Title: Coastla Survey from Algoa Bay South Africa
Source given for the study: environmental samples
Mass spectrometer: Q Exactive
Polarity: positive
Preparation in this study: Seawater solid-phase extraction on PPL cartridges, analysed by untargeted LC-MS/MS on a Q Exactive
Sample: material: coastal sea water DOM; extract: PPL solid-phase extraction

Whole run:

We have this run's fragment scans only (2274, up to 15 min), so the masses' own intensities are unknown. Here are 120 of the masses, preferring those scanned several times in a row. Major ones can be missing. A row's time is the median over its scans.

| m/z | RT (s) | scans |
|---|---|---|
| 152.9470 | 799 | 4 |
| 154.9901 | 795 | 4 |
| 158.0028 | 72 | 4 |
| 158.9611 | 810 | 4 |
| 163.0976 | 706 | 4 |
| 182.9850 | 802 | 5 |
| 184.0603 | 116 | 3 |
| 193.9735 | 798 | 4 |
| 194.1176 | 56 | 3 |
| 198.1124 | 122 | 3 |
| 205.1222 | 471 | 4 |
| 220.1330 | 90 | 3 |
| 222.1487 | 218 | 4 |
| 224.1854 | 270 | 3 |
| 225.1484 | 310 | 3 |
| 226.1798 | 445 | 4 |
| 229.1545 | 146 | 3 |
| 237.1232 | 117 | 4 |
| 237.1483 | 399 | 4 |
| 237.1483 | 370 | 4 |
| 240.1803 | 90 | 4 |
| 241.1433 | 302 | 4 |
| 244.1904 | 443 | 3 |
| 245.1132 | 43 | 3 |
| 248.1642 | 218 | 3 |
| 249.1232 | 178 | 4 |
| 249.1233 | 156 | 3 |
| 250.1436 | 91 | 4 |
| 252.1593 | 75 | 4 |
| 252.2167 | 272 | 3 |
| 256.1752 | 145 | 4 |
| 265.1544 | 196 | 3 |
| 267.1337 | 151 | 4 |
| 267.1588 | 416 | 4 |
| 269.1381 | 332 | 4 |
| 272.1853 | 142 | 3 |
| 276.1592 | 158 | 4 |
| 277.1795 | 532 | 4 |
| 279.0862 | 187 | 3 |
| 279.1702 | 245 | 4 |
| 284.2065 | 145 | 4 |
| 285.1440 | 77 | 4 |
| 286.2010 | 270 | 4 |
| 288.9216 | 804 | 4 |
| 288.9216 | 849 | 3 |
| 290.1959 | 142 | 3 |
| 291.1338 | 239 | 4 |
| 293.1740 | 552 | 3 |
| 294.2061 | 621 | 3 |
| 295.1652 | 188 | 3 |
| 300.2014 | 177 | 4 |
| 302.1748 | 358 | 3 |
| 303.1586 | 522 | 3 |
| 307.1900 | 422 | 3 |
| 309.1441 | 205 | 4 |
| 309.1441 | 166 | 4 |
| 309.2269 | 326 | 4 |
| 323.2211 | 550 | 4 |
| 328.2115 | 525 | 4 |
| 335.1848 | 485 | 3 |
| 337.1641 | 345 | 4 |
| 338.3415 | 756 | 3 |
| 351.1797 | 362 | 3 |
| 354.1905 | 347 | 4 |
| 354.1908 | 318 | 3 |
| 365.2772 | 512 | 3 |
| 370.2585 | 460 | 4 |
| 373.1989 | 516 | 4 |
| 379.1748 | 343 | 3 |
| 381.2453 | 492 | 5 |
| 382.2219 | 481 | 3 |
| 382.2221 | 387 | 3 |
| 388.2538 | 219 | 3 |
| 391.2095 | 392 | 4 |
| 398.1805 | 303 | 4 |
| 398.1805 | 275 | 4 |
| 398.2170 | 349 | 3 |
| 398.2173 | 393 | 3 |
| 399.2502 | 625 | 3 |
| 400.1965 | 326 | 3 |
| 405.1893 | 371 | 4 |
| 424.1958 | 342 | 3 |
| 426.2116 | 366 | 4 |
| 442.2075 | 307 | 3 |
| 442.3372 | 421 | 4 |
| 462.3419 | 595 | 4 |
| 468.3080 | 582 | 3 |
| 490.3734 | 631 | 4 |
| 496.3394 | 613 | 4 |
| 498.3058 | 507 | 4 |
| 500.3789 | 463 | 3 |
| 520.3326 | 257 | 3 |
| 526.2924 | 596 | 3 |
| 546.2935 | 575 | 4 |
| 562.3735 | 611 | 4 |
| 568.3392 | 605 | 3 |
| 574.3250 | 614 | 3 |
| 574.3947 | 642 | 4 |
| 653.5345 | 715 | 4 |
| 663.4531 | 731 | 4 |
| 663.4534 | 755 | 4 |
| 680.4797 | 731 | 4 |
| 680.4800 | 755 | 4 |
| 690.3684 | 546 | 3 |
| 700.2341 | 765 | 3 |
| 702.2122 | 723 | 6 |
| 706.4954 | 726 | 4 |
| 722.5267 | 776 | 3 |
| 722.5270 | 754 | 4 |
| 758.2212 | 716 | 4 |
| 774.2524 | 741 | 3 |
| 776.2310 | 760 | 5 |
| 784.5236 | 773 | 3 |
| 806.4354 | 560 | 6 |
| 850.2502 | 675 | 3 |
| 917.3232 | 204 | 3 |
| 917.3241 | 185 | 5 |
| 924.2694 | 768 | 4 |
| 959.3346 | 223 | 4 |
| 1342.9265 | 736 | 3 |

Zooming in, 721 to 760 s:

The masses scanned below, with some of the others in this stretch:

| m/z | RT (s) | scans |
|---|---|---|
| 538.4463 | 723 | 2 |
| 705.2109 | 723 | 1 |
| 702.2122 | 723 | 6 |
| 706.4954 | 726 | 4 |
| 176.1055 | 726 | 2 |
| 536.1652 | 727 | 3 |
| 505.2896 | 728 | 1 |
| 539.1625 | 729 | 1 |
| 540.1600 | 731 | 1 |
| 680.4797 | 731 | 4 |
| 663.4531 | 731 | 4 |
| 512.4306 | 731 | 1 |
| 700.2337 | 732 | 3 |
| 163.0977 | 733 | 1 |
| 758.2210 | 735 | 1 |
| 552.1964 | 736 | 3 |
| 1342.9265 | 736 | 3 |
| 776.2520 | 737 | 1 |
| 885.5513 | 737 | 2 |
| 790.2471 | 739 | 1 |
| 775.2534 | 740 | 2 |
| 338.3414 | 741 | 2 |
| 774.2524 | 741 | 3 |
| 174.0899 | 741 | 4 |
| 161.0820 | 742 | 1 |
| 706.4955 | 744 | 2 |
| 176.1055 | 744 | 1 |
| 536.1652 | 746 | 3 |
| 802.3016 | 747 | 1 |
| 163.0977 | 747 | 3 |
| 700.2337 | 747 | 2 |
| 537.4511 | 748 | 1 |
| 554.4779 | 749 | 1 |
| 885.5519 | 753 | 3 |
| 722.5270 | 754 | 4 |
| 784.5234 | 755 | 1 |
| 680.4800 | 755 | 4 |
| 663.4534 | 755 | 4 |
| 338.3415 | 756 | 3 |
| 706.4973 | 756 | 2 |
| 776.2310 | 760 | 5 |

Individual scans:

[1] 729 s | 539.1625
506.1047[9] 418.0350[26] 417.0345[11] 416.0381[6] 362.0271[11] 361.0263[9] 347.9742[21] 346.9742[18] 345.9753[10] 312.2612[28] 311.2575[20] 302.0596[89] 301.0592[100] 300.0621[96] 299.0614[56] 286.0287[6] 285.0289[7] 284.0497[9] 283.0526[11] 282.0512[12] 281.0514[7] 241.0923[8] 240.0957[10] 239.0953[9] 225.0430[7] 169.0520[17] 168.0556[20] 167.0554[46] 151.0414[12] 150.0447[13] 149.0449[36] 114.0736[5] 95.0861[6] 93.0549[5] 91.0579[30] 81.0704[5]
Low-mass fragments fit 168.0556 C10H6N3+, 149.0449 C5H9O5+, 95.0861 C7H11+, 81.0704 C6H9+.

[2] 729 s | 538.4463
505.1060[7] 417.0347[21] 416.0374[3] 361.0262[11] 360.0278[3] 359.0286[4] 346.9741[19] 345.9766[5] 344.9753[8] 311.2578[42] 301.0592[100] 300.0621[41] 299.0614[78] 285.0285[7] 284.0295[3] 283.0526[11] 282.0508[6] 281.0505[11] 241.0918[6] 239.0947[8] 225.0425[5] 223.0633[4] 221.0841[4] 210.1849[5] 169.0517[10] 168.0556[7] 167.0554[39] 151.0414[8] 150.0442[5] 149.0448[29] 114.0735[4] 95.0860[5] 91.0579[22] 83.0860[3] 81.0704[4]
Low-mass fragments fit 169.0517 C9H5N4+, 168.0556 C10H6N3+, 149.0448 C5H9O5+.

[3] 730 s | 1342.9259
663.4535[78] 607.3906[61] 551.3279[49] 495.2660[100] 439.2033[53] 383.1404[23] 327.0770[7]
Ion formula C84H130NO8P2+; adduct and structure open. Another ion of the same compound would help confirm this. Much of the strong signal is not assigned to this ion.

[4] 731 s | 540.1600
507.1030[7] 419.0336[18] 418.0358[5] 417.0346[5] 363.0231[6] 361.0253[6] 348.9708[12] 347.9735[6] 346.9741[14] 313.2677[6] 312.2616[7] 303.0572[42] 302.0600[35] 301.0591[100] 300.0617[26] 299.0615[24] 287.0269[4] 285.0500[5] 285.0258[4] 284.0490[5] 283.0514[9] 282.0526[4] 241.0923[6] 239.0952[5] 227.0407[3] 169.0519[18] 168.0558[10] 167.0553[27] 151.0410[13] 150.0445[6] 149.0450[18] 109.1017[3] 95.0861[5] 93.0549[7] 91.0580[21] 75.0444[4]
Low-mass fragments fit 149.0450 C5H9O5+, 95.0861 C7H11+, 93.0549 C3H9O3+.

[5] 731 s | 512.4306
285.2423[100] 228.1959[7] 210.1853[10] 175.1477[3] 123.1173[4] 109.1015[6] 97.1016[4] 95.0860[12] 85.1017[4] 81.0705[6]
Ion formula probably C30H58NO5+. Class: Glycerolipids.
Peak assignments:
81.0705: C6H9+
95.0860: C7H11+
97.1016: C7H13+
109.1015: C8H13+
210.1853: C13H24NO+
228.1959: C13H26NO2+
285.2423: C17H33O3+

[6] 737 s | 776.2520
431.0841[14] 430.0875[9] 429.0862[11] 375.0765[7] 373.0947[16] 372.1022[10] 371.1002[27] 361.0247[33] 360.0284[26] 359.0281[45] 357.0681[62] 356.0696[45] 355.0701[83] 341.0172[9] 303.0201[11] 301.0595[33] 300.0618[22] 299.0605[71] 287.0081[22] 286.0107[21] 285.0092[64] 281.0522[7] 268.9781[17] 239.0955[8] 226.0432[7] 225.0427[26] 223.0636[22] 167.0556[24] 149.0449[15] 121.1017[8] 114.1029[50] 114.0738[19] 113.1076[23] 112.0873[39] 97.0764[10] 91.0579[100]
Likely siloxane background ion.

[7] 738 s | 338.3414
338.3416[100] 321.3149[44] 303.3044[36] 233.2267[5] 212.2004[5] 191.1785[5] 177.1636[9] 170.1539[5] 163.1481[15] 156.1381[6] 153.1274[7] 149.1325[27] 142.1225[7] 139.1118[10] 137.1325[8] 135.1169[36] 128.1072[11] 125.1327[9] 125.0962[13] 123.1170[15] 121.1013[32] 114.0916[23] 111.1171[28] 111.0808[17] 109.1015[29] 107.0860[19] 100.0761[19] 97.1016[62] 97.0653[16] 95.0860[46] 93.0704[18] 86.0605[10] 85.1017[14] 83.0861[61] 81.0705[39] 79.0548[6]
Likely formula C22H43NO ([M+H]+, ion C22H44NO+). Class: Fatty Acyls.
Peak assignments:
79.0548: C6H7+
81.0705: C6H9+
83.0861: C6H11+
85.1017: C6H13+
86.0605: C4H8NO+
93.0704: C7H9+
95.0860: C7H11+
97.0653: C6H9O+
97.1016: C7H13+
100.0761: C5H10NO+
107.0860: C8H11+
109.1015: C8H13+
111.0808: C7H11O+
111.1171: C8H15+
114.0916: C6H12NO+
121.1013: C9H13+
123.1170: C9H15+
125.0962: C8H13O+
125.1327: C9H17+
128.1072: C7H14NO+
135.1169: C10H15+
137.1325: C10H17+
139.1118: C9H15O+
142.1225: C8H16NO+
149.1325: C11H17+
153.1274: C10H17O+
156.1381: C9H18NO+
163.1481: C12H19+
170.1539: C10H20NO+
177.1636: C13H21+
212.2004: C13H26NO+
303.3044: C22H39+
321.3149: C22H41O+
338.3416: C22H44NO+ (precursor)

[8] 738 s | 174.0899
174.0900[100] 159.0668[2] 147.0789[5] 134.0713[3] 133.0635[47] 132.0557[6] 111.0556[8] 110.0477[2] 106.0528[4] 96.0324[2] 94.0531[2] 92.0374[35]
Precursor loses HCN to 147.0789. Low-mass fragments fit 134.0713 C7H8N3+, 132.0557 C7H6N3+.

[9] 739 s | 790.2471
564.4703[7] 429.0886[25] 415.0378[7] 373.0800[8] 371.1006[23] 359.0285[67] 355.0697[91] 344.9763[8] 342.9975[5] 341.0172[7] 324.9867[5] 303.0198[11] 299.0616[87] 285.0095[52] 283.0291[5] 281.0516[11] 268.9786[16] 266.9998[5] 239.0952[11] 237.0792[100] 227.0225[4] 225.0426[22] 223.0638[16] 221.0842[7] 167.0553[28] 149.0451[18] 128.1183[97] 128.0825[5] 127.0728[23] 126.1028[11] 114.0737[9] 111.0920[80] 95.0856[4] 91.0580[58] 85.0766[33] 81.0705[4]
Low-mass fragments fit 149.0451 C5H9O5+, 128.1183 C6H14N3+, 126.1028 C6H12N3+, 111.0920 C6H11N2+, 85.0766 C4H9N2+.

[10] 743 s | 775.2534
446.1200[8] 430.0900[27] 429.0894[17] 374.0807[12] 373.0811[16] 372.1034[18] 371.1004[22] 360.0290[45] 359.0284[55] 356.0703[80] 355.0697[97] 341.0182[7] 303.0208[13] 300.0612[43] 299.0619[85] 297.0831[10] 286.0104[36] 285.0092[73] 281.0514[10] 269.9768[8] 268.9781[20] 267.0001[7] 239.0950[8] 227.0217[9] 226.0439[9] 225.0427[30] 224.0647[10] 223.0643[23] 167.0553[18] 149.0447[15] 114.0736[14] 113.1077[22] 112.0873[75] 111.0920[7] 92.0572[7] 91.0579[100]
Low-mass fragments fit 149.0447 C5H9O5+, 113.1077 C6H13N2+, 112.0873 C5H10N3+, 111.0920 C6H11N2+.

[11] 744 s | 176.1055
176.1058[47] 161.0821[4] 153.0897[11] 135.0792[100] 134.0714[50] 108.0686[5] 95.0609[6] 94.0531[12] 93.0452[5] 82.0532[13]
Low-mass fragments fit 134.0714 C7H8N3+.

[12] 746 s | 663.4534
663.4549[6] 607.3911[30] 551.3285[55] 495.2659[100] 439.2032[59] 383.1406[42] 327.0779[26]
Putatively Tris(2,4-di-tert-butylphenyl)phosphate (C42H63O4P, [M+H]+): CC(C)(C)c1ccc(OP(=O)(Oc2ccc(C(C)(C)C)cc2C(C)(C)C)Oc2ccc(C(C)(C)C)cc2C(C)(C)C)c(C(C)(C)C)c1. Compound class: Organic phosphoric acids and derivatives.
Peak assignments:
383.1406: C22H24O4P+
439.2032: C26H32O4P+
495.2659: C30H40O4P+
551.3285: C34H48O4P+
607.3911: C38H56O4P+
663.4549: C42H64O4P+ (precursor)

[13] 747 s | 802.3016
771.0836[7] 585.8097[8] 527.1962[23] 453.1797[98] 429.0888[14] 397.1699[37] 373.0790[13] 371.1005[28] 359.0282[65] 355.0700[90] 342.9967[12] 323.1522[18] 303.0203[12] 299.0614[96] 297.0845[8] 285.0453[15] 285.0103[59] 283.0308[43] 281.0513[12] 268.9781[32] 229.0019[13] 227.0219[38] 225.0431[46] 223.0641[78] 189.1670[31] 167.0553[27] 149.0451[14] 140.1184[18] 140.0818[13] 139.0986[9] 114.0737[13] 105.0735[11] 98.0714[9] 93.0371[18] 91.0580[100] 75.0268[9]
Low-mass fragments fit 149.0451 C5H9O5+, 140.1184 C7H14N3+, 140.0818 C6H10N3O+, 139.0986 C6H11N4+, 98.0714 C4H8N3+.

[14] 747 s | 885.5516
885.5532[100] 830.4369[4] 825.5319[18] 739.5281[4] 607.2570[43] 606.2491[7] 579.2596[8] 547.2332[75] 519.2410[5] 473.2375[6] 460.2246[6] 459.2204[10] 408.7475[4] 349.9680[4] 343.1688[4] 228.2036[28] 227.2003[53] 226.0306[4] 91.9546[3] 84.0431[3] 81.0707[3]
Likely formula C55H72N4O6 ([M+H]+, ion C55H73N4O6+).
Peak assignments:
81.0707: C6H9+
227.2003: C14H27O2+
460.2246: C27H30N3O4+
519.2410: C32H31N4O3+
607.2570: C35H35N4O6+
825.5319: C53H69N4O4+
885.5532: C55H73N4O6+ (precursor)

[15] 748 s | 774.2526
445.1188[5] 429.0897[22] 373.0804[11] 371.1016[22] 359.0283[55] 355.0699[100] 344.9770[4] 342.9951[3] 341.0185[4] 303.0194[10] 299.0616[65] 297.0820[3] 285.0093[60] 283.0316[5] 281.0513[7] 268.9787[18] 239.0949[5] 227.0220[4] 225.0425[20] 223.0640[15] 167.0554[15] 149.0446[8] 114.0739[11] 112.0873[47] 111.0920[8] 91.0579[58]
Likely siloxane background ion.

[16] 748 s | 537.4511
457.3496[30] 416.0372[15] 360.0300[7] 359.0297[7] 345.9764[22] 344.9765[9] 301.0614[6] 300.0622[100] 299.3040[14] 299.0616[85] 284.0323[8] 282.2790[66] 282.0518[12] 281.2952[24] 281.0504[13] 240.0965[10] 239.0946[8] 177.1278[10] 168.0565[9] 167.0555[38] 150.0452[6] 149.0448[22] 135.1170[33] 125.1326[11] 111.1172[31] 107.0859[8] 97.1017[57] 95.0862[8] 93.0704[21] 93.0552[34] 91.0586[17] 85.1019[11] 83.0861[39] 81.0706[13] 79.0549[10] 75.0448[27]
Low-mass fragments fit 149.0448 C5H9O5+, 135.1170 C10H15+, 125.1326 C9H17+, 111.1172 C8H15+, 107.0859 C8H11+, 97.1017 C7H13+, 95.0862 C7H11+, 93.0704 C7H9+, 93.0552 C3H9O3+, 85.1019 C6H13+, 83.0861 C6H11+, 81.0706 C6H9+, 79.0549 C6H7+, 75.0448 C3H7O2+.

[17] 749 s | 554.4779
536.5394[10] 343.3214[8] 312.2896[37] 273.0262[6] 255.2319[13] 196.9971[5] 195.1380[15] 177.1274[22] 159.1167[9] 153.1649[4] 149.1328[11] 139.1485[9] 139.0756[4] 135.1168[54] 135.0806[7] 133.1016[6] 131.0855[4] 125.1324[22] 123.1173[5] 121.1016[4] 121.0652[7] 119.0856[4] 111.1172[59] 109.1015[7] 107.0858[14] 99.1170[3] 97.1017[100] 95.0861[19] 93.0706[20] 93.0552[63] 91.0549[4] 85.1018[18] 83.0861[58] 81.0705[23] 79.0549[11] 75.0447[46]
Ion formula C33H64NO5+; adduct and structure open.
Peak assignments:
75.0447: C3H7O2+
79.0549: C6H7+
81.0705: C6H9+
83.0861: C6H11+
85.1018: C6H13+
91.0549: C7H7+
93.0552: C3H9O3+
93.0706: C7H9+
95.0861: C7H11+
97.1017: C7H13+
107.0858: C8H11+
109.1015: C8H13+
111.1172: C8H15+
121.0652: C8H9O+
121.1016: C9H13+
123.1173: C9H15+
125.1324: C9H17+
131.0855: C10H11+
135.0806: C9H11O+
135.1168: C10H15+
139.0756: C8H11O2+
139.1485: C10H19+
149.1328: C11H17+
159.1167: C12H15+
177.1274: C12H17O+
195.1380: C12H19O2+
255.2319: C16H31O2+
312.2896: C19H38NO2+
343.3214: C21H43O3+

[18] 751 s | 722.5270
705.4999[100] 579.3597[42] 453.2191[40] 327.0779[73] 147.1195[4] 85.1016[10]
Ion formula probably C45H73NO4P+.
Ranked candidates for C45H69O4P [M+NH4]+:
tris(4-nonylphenyl) phosphate, CCCCCCCCCc1ccc(OP(=O)(Oc2ccc(CCCCCCCCC)cc2)Oc2ccc(CCCCCCCCC)cc2)cc1 0.20
tris(2-nonylphenyl) phosphate, CCCCCCCCCc1ccccc1OP(=O)(Oc1ccccc1CCCCCCCCC)Oc1ccccc1CCCCCCCCC 0.05
(3-nonylphenyl) bis(4-nonylphenyl) phosphate, CCCCCCCCCc1ccc(OP(=O)(Oc2ccc(CCCCCCCCC)cc2)Oc2cccc(CCCCCCCCC)c2)cc1 0.03
CC(C)CCCCCCc1ccc(OP(=O)(Oc2ccc(CCCCCCC(C)C)cc2)Oc2ccc(CCCCCCC(C)C)cc2)cc1 (in silico) 0.03
none of these 0.69
Peak assignments:
85.1016: C6H13+
327.0779: C18H16O4P+
453.2191: C27H34O4P+
579.3597: C36H52O4P+

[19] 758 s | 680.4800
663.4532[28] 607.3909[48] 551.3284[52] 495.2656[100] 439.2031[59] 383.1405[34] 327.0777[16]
Elutes with scan 12, and together they fit one molecule, C42H63O4P, as [M+H]+ there and [M+NH4]+ here. Likely Tris(2,4-di-tert-butylphenyl)phosphate, CC(C)(C)c1ccc(OP(=O)(Oc2ccc(C(C)(C)C)cc2C(C)(C)C)Oc2ccc(C(C)(C)C)cc2C(C)(C)C)c(C(C)(C)C)c1 (C42H63O4P, [M+NH4]+). Class: Organic phosphoric acids and derivatives.
Ranked candidates for C42H63O4P [M+NH4]+:
Tris(2,4-di-tert-butylphenyl)phosphate, CC(C)(C)c1ccc(OP(=O)(Oc2ccc(C(C)(C)C)cc2C(C)(C)C)Oc2ccc(C(C)(C)C)cc2C(C)(C)C)c(C(C)(C)C)c1 0.84
none of these 0.16
Peak assignments:
383.1405: C22H24O4P+
439.2031: C26H32O4P+
495.2656: C30H40O4P+
551.3284: C34H48O4P+
607.3909: C38H56O4P+
663.4532: C42H64O4P+

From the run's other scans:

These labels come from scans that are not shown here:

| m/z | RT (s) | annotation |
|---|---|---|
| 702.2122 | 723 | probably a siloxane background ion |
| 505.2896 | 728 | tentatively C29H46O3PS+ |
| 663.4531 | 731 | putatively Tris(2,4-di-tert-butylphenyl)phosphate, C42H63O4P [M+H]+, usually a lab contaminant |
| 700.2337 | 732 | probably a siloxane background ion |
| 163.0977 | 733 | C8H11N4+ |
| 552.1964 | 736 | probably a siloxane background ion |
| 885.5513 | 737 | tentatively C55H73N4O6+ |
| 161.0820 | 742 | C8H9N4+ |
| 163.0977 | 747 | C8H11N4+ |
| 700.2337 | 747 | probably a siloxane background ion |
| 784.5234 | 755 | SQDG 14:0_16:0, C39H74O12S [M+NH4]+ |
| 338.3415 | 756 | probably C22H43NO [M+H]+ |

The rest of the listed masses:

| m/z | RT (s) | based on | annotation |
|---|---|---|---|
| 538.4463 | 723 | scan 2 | unlabelled |
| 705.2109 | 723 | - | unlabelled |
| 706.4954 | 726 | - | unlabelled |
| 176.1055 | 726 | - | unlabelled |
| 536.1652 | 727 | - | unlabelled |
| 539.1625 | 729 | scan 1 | unlabelled |
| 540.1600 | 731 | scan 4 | unlabelled |
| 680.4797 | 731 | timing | probably [M+NH4]+ of the molecule that gives 663.4531 (putatively Tris(2,4-di-tert-butylphenyl)phosphate), usually a lab contaminant |
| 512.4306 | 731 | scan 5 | tentatively C30H58NO5+ |
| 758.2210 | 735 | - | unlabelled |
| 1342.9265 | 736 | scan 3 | probably C84H130NO8P2+ (the spectrum may be mixed) |
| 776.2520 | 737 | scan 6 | probably a siloxane background ion |
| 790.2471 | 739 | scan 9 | unlabelled |
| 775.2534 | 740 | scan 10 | unlabelled |
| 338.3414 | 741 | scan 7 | probably C22H43NO [M+H]+ |
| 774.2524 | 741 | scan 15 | probably a siloxane background ion |
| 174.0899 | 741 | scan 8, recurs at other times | unlabelled (perhaps background, or a peak's tail) |
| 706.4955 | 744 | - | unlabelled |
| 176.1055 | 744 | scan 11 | unlabelled |
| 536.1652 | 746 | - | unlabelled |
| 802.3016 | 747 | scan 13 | unlabelled |
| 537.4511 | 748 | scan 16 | unlabelled |
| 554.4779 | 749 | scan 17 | C33H64NO5+ |
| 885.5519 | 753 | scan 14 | probably C55H72N4O6 [M+H]+ |
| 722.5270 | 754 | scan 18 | tentatively C45H73NO4P+ |
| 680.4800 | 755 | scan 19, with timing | probably [M+NH4]+ of the molecule that gives 663.4534 (putatively Tris(2,4-di-tert-butylphenyl)phosphate), usually a lab contaminant |
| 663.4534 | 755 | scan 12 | putatively Tris(2,4-di-tert-butylphenyl)phosphate, C42H63O4P [M+H]+, usually a lab contaminant |
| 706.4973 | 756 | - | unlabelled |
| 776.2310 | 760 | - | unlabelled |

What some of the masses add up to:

- At 731 s, 2 masses probably come from one molecule, putatively Tris(2,4-di-tert-butylphenyl)phosphate (C42H63O4P), usually a lab contaminant: 663.4531 [M+H]+ and 680.4797 [M+NH4]+.
- At 755 s, 2 masses probably come from one molecule, putatively Tris(2,4-di-tert-butylphenyl)phosphate (C42H63O4P), usually a lab contaminant: 663.4534 [M+H]+ and 680.4800 [M+NH4]+.